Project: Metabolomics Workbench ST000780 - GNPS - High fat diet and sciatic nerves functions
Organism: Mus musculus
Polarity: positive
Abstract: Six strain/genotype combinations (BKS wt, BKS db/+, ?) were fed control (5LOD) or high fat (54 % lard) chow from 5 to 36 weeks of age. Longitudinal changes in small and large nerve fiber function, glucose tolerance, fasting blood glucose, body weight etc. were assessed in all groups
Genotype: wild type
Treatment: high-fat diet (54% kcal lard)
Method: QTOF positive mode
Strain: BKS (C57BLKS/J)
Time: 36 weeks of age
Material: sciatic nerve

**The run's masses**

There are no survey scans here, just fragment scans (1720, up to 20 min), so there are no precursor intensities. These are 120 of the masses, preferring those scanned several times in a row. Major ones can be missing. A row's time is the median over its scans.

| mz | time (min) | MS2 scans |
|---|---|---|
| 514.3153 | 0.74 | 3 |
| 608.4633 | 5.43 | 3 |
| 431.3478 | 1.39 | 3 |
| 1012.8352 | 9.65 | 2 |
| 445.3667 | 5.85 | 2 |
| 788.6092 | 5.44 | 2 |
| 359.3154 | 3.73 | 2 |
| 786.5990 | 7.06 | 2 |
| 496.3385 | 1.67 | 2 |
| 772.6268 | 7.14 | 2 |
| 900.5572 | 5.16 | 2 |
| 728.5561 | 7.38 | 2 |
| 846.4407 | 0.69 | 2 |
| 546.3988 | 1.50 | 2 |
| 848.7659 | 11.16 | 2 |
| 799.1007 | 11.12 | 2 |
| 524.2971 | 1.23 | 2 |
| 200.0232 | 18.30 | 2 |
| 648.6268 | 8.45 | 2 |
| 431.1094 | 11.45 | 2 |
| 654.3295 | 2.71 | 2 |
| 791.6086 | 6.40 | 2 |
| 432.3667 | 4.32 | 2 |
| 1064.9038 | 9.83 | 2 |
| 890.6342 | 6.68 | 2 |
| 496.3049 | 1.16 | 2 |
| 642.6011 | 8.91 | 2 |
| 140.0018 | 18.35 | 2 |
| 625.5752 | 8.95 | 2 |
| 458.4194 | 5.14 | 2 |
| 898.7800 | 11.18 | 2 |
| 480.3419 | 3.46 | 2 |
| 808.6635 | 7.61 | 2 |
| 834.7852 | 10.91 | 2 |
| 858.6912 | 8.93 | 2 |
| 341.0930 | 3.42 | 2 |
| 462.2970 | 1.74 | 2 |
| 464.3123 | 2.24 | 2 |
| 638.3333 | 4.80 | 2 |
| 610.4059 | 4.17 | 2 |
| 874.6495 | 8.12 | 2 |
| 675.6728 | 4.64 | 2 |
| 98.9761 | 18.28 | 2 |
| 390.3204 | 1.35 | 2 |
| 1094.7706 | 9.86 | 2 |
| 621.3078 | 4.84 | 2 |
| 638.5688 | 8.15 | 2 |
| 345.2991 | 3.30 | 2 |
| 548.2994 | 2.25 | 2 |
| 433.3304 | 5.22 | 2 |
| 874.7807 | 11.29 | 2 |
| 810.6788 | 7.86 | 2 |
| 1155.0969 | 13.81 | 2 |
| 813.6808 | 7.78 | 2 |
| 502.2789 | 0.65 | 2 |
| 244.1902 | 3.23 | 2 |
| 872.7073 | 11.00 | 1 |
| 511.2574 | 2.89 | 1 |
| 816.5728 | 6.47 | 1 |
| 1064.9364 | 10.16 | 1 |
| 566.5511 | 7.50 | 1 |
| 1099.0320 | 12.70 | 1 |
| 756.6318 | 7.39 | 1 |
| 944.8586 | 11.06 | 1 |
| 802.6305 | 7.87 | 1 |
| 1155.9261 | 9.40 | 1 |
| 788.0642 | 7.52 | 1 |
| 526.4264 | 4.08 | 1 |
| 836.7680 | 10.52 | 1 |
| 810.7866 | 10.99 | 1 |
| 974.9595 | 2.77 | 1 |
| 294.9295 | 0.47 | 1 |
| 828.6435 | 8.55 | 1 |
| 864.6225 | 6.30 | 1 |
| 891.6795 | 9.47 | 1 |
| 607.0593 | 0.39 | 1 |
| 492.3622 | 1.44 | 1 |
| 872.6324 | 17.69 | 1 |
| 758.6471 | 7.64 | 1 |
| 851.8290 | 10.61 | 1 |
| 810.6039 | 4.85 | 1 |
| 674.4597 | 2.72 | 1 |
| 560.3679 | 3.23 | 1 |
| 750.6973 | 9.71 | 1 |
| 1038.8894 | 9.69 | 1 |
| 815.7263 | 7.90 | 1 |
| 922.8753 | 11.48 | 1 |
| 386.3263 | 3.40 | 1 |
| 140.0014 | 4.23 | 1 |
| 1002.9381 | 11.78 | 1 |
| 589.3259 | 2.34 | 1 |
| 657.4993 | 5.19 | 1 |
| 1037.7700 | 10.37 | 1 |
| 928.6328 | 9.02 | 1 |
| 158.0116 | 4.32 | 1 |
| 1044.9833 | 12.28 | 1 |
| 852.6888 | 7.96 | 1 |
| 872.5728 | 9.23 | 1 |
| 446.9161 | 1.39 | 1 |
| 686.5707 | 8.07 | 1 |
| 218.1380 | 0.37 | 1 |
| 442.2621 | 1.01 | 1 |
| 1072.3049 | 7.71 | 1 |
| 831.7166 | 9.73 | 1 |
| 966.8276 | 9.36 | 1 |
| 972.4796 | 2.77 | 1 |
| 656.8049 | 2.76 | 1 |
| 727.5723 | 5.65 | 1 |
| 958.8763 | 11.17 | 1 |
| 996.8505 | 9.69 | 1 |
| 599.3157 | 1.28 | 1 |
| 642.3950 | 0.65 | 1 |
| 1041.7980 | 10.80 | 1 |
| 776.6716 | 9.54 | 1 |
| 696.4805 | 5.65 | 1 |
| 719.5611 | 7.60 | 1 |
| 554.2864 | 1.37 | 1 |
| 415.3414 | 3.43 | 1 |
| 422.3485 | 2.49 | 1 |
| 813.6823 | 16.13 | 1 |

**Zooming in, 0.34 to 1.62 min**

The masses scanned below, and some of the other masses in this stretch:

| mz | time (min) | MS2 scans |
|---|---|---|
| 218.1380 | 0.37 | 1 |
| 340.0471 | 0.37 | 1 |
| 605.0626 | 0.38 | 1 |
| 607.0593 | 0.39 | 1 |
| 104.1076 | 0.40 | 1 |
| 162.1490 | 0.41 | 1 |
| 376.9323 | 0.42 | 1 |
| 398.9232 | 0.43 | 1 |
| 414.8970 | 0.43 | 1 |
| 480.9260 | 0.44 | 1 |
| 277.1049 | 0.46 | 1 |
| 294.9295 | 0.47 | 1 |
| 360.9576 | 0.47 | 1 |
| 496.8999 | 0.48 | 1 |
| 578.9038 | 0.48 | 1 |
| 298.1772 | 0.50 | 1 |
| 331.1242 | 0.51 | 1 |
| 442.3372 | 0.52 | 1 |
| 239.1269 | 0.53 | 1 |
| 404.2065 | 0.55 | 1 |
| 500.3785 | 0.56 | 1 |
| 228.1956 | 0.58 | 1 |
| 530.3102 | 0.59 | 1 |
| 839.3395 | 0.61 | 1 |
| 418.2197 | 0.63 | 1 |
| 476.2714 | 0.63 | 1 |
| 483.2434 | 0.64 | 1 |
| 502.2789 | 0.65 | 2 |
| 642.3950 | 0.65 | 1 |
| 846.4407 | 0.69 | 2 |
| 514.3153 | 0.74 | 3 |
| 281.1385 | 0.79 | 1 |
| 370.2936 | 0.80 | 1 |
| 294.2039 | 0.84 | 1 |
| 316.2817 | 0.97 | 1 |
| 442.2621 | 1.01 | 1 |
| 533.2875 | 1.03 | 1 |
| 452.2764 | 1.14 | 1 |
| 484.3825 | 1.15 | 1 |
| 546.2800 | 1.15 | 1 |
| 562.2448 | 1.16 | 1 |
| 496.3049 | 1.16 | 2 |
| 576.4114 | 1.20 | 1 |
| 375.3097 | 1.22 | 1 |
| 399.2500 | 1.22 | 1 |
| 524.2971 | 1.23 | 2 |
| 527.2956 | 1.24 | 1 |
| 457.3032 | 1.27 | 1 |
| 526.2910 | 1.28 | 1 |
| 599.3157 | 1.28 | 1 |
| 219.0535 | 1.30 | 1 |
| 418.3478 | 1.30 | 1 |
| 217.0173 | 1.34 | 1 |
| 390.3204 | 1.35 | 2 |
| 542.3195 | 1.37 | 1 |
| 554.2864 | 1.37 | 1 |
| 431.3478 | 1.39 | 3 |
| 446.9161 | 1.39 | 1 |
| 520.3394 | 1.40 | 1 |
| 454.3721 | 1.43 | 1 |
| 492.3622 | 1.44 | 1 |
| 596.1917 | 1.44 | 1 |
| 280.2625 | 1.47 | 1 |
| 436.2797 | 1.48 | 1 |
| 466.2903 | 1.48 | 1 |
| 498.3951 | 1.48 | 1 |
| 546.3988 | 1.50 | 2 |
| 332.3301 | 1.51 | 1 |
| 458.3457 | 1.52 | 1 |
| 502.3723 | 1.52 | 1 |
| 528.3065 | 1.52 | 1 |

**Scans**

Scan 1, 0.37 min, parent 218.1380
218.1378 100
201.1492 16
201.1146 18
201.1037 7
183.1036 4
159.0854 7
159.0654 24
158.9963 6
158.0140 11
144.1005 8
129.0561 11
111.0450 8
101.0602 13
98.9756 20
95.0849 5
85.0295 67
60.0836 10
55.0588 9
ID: Ion formula C10H20NO4+; adduct and structure open. Confidence 1.00.

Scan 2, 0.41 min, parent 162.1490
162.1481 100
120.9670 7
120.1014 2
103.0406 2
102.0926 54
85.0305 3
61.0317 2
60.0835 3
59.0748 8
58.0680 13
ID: Ion formula C8H20NO2+; adduct and structure open. Confidence 0.99.
Structure candidates for C8H20NO2 [M]+, most likely first:
  CCCOC(O)C[N+](C)(C)C (in silico), p=14%
  CC(C)OC(O)C[N+](C)(C)C (in silico), p=7%
  2,4-dihydroxypentyl(trimethyl)azanium, CC(O)CC(O)C[N+](C)(C)C, p=4%
  none of these, p=75%

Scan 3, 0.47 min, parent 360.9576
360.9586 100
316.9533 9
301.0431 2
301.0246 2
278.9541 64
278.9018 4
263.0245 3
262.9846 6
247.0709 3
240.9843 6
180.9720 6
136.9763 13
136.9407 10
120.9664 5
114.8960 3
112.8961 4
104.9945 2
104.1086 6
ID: Likely inorganic or metal-containing ion. Confidence 0.80.

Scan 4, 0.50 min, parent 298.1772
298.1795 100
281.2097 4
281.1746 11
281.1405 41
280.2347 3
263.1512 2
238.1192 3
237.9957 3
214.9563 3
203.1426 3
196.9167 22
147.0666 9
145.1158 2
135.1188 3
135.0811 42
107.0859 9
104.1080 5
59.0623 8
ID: Best ion formula, uncertain: C17H25NNaO2+. Confidence 0.52.

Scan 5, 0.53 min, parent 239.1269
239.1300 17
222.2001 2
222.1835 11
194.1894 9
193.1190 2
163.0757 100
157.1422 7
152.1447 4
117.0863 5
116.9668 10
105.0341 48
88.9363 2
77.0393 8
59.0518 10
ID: Ion C13H19O4+, likely [M+H]+ of C13H18O4; structure open. Confidence 0.94. Class: Benzene and substituted derivatives.
Structure candidates for C13H18O4 [M+H]+, most likely first:
  1-(2-hydroxypropoxy)propan-2-yl benzoate, CC(O)COCC(C)OC(=O)c1ccccc1, p=17%
  1-(1-hydroxypropan-2-yloxy)propan-2-yl benzoate, CC(CO)OCC(C)OC(=O)c1ccccc1, p=5%
  2-(2-hydroxypropoxy)propyl benzoate, CC(O)COC(C)COC(=O)c1ccccc1, p=3%
  3-(3-hydroxypropoxy)propyl benzoate, O=C(OCCCOCCCO)c1ccccc1, p=3%
  none of these, p=72%

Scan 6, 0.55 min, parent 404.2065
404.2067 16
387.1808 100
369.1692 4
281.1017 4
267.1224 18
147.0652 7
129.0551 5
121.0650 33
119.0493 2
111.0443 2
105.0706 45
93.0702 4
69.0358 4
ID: Ion C22H30NO6+, likely [M+NH4]+ of C22H26O6; structure open. Confidence 0.99.
Structure candidates for C22H26O6 [M+NH4]+, most likely first:
  Cc1ccc(C2OC3COC(c4ccc(C)cc4)OC3C(C(O)CO)O2)cc1, p=47%
  Cc1cccc(C2OC3COC(c4cccc(C)c4)OC3C(C(O)CO)O2)c1, p=6%
  Cc1ccccc1C1OC2COC(c3ccccc3C)OC2C(C(O)CO)O1, p=5%
  Cc1ccc(C2OCC(C3OC(c4ccc(C)cc4)OC3C(O)CO)O2)cc1, p=4%
  none of these, p=38%

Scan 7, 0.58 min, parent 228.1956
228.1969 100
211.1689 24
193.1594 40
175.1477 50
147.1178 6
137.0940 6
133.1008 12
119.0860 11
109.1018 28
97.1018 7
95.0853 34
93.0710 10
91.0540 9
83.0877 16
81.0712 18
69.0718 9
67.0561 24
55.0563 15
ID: Ion formula C13H26NO2+; adduct and structure open. Confidence 1.00. Class: Fatty Acyls.

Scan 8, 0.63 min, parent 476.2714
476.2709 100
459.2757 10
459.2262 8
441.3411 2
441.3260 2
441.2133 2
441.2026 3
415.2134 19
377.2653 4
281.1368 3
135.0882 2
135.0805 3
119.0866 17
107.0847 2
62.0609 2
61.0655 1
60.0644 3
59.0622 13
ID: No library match. Formula: undetermined. Fragments with one fitting formula: 119.0866 C9H11+, 62.0609 C2H8NO+.

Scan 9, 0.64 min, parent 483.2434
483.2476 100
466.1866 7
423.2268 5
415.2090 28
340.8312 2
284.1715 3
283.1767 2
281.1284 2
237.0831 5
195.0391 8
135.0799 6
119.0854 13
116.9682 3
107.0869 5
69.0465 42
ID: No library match. Formula: undetermined. Precursor loses C2H4O2 to 423.2268. Fragments with one fitting formula: 119.0854 C9H11+.

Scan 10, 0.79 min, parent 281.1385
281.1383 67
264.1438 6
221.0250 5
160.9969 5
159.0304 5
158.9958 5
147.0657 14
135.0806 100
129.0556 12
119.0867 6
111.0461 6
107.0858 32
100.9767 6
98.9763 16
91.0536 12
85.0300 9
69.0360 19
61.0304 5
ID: Ion formula C15H21O5+; adduct and structure open. Confidence 0.99.

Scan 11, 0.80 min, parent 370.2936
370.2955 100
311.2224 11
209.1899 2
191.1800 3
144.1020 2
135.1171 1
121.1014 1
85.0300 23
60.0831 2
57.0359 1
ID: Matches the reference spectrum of CAR 14:1: C21H40NO4, ion [M]+. Double-bond position and branching are not determined. Compound class: acylcarnitine.

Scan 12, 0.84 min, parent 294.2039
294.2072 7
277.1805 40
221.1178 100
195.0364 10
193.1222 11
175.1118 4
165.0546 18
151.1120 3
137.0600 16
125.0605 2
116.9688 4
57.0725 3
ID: Ion formula C17H28NO3+; adduct and structure open. Confidence 1.00.

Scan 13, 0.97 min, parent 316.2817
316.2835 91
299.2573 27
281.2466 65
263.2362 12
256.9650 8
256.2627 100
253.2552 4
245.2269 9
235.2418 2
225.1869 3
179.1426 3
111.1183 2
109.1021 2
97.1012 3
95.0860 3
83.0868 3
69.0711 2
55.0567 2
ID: Ion formula C18H38NO3+; adduct and structure open. Confidence 1.00. Class: Fatty Acyls.

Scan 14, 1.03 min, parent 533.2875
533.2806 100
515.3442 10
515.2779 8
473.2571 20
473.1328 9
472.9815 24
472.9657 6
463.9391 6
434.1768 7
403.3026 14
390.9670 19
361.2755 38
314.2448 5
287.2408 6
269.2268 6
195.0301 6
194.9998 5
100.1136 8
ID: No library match. Formula: undetermined. Precursor loses H2O to 515.2779.

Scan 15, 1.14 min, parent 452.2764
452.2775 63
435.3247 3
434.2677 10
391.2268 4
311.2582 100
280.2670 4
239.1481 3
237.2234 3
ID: [M+H]+ of LPE 16:1, C21H42NO7P (rule-based lipid annotation).

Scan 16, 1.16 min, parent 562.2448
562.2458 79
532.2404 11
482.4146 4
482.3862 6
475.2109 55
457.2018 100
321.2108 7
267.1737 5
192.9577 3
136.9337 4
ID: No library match. Candidate ion formulas, none certain: C29H40NO8S+, score 0.09.

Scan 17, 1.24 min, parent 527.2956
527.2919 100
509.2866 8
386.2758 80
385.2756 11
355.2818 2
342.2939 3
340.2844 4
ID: Ion formula C27H45NO7P+; adduct and structure open. Confidence 0.92. Class: Glycerophospholipids. The selected precursor is its M+1 isotope peak.

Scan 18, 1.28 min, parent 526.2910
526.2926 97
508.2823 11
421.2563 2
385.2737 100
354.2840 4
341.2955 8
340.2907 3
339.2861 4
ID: Level 3: LPE 22:6 | C27H44NO7P | [M+H]+.

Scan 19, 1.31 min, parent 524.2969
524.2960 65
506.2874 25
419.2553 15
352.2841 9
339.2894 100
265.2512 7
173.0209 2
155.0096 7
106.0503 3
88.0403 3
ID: LPS 18:1, C24H46NO9P, [M+H]+ (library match). Double-bond position and branching are not determined. Belongs to lysophosphatidylserine.

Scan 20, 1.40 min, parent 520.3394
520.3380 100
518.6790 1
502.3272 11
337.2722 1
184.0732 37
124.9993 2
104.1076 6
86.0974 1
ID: Level 3: LPC 18:2 | C26H50NO7P | [M+H]+. Double-bond position and branching are not determined.

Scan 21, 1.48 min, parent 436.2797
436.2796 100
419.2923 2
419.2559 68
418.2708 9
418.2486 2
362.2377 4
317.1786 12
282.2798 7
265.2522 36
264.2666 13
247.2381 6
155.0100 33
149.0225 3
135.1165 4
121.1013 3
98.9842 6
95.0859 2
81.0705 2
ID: Formula C23H37N3O5 ([M+H]+), rings plus double bonds: 7. No structure assigned.

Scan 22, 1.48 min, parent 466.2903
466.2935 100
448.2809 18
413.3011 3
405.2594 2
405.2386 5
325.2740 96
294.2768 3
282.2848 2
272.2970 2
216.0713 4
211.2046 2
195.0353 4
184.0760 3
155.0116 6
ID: Lipid: LPE 17:1 (C22H44NO7P, [M+H]+). Double-bond position and branching are not determined.

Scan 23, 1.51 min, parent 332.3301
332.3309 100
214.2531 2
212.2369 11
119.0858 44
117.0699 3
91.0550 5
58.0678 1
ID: Ion formula C23H42N+; adduct and structure open. Confidence 1.00. Class: Benzene and substituted derivatives.

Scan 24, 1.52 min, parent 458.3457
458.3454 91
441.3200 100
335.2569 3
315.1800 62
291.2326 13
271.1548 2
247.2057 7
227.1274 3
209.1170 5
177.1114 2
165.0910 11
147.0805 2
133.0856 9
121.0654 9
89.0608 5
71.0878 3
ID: Ion C25H48NO6+, likely [M+NH4]+ of C25H44O6; structure open. Confidence 0.99. Class: Benzene and substituted derivatives.
Structure candidates for C25H44O6 [M+NH4]+, most likely first:
  CCCCCCC(C)(C)c1ccc(OCCOCCOCCOCCOCCO)cc1, p=50%
  CCCCCCCCCc1ccc(OCCOCCOCCOCCOCCO)cc1, p=6%
  CCC(C)CCC(CC)c1ccc(OCCOCCOCCOCCOCCO)cc1, p=4%
  CCCCCC(C)(CC)c1ccc(OCCOCCOCCOCCOCCO)cc1, p=4%
  none of these, p=36%

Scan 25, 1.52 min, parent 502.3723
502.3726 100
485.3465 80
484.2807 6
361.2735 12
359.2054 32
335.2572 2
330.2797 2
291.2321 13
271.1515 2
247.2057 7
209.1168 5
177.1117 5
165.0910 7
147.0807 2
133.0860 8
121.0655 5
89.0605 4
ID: Ion C27H52NO7+, likely [M+NH4]+ of C27H48O7; structure open. Confidence 0.90. Class: Benzene and substituted derivatives.
Structure candidates for C27H48O7 [M+NH4]+, most likely first:
  CCCCCCC(C)(C)c1ccc(OCCOCCOCCOCCOCCOCCO)cc1, p=13%
  CCCCCCCCCc1ccc(OCCOCCOCCOCCOCCOCCO)cc1, p=12%
  none of these, p=75%

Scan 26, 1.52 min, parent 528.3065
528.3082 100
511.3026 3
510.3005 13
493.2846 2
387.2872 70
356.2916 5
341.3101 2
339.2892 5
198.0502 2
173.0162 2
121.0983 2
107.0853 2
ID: lysophosphatidylethanolamine; LPE 22:5; C27H46NO7P; [M+H]+.

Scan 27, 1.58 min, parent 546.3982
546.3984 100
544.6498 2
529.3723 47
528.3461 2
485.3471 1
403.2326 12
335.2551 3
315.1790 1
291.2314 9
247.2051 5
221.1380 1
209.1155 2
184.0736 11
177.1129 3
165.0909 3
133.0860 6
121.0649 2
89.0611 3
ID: Ion C29H56NO8+, likely [M+NH4]+ of C29H52O8; structure open. Confidence 0.99. Class: Benzene and substituted derivatives.
Structure candidates for C29H52O8 [M+NH4]+, most likely first:
  CCCCCCC(C)(C)c1ccc(OCCOCCOCCOCCOCCOCCOCCO)cc1, p=31%
  CCCCCCCCCc1ccc(OCCOCCOCCOCCOCCOCCOCCO)cc1, p=15%
  CCC(C)CCC(CC)c1ccc(OCCOCCOCCOCCOCCOCCOCCO)cc1, p=5%
  CC(C)CCCCCCc1ccc(OCCOCCOCCOCCOCCOCCOCCO)cc1, p=4%
  none of these, p=45%

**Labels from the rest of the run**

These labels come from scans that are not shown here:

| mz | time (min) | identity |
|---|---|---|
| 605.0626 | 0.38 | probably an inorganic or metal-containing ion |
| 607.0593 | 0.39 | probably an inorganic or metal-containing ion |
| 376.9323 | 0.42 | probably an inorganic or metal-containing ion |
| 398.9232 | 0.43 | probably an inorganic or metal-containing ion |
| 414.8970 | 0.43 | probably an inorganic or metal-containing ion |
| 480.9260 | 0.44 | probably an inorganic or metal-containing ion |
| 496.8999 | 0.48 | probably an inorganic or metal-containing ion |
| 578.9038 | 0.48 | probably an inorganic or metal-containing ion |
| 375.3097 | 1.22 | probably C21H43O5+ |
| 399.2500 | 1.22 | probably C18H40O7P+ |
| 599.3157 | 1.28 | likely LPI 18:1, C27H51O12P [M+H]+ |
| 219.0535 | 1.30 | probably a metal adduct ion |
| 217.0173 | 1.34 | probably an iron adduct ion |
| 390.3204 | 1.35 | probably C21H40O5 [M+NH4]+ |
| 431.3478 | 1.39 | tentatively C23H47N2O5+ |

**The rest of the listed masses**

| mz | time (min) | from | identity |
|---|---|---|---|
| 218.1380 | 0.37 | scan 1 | C10H20NO4+ |
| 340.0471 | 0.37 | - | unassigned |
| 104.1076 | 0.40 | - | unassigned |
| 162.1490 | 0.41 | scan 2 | C8H20NO2+ |
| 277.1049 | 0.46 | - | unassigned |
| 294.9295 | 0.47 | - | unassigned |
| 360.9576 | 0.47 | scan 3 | probably an inorganic or metal-containing ion |
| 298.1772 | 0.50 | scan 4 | tentatively C17H25NNaO2+ |
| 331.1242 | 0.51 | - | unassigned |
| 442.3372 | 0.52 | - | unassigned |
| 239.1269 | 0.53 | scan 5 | probably C13H18O4 [M+H]+ |
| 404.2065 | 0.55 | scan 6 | probably C22H26O6 [M+NH4]+ |
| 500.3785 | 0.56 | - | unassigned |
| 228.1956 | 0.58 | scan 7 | C13H26NO2+ |
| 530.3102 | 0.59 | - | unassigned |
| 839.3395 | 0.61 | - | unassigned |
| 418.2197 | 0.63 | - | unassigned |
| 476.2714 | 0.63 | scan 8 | unassigned |
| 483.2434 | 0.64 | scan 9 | unassigned |
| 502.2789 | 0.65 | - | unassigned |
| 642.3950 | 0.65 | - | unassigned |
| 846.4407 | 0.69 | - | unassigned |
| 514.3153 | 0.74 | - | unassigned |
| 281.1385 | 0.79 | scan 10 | C15H21O5+ |
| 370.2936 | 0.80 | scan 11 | putatively CAR 14:1, C21H40NO4 [M]+ |
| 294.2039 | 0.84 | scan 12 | C17H28NO3+ |
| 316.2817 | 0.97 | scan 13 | C18H38NO3+ |
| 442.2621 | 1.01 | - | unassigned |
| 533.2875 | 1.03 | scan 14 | unassigned |
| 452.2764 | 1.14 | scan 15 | LPE 16:1, C21H42NO7P [M+H]+ |
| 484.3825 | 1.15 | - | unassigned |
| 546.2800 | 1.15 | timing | probably [M+Na]+ of the molecule that gives 524.2971 (putatively LPS 18:1) |
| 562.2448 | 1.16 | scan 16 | unassigned |
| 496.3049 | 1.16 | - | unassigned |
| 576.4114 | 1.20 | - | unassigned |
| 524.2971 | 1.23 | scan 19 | putatively LPS 18:1, C24H46NO9P [M+H]+ |
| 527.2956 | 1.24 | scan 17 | perhaps an isotope peak of C27H45NO7P+ |
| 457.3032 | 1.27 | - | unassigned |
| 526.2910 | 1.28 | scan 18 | LPE 22:6, C27H44NO7P [M+H]+ |
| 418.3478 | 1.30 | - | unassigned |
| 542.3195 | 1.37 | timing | probably [M+Na]+ of the molecule that gives 520.3394 (LPC 18:2) |
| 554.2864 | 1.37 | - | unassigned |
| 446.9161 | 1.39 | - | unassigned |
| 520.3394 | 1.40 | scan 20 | LPC 18:2, C26H50NO7P [M+H]+ |
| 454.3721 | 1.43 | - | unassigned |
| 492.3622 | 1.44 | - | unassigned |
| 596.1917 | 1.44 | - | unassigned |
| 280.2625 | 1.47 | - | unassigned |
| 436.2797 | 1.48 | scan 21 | probably C23H37N3O5 [M+H]+ |
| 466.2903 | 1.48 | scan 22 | LPE 17:1, C22H44NO7P [M+H]+ |
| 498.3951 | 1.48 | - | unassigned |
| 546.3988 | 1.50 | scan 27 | probably C29H52O8 [M+NH4]+ |
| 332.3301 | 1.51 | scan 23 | C23H42N+ |
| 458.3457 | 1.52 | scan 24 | probably C25H44O6 [M+NH4]+ |
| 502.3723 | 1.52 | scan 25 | probably C27H48O7 [M+NH4]+ |
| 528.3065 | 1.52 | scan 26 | LPE 22:5, C27H46NO7P [M+H]+ |

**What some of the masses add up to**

- At 1.23 min, 2 masses probably come from one molecule, putatively LPS 18:1 (C24H46NO9P): 524.2971 [M+H]+ and 546.2800 [M+Na]+.
- At 1.40 min, 2 masses probably come from one molecule, LPC 18:2 (C26H50NO7P): 520.3394 [M+H]+ and 542.3195 [M+Na]+.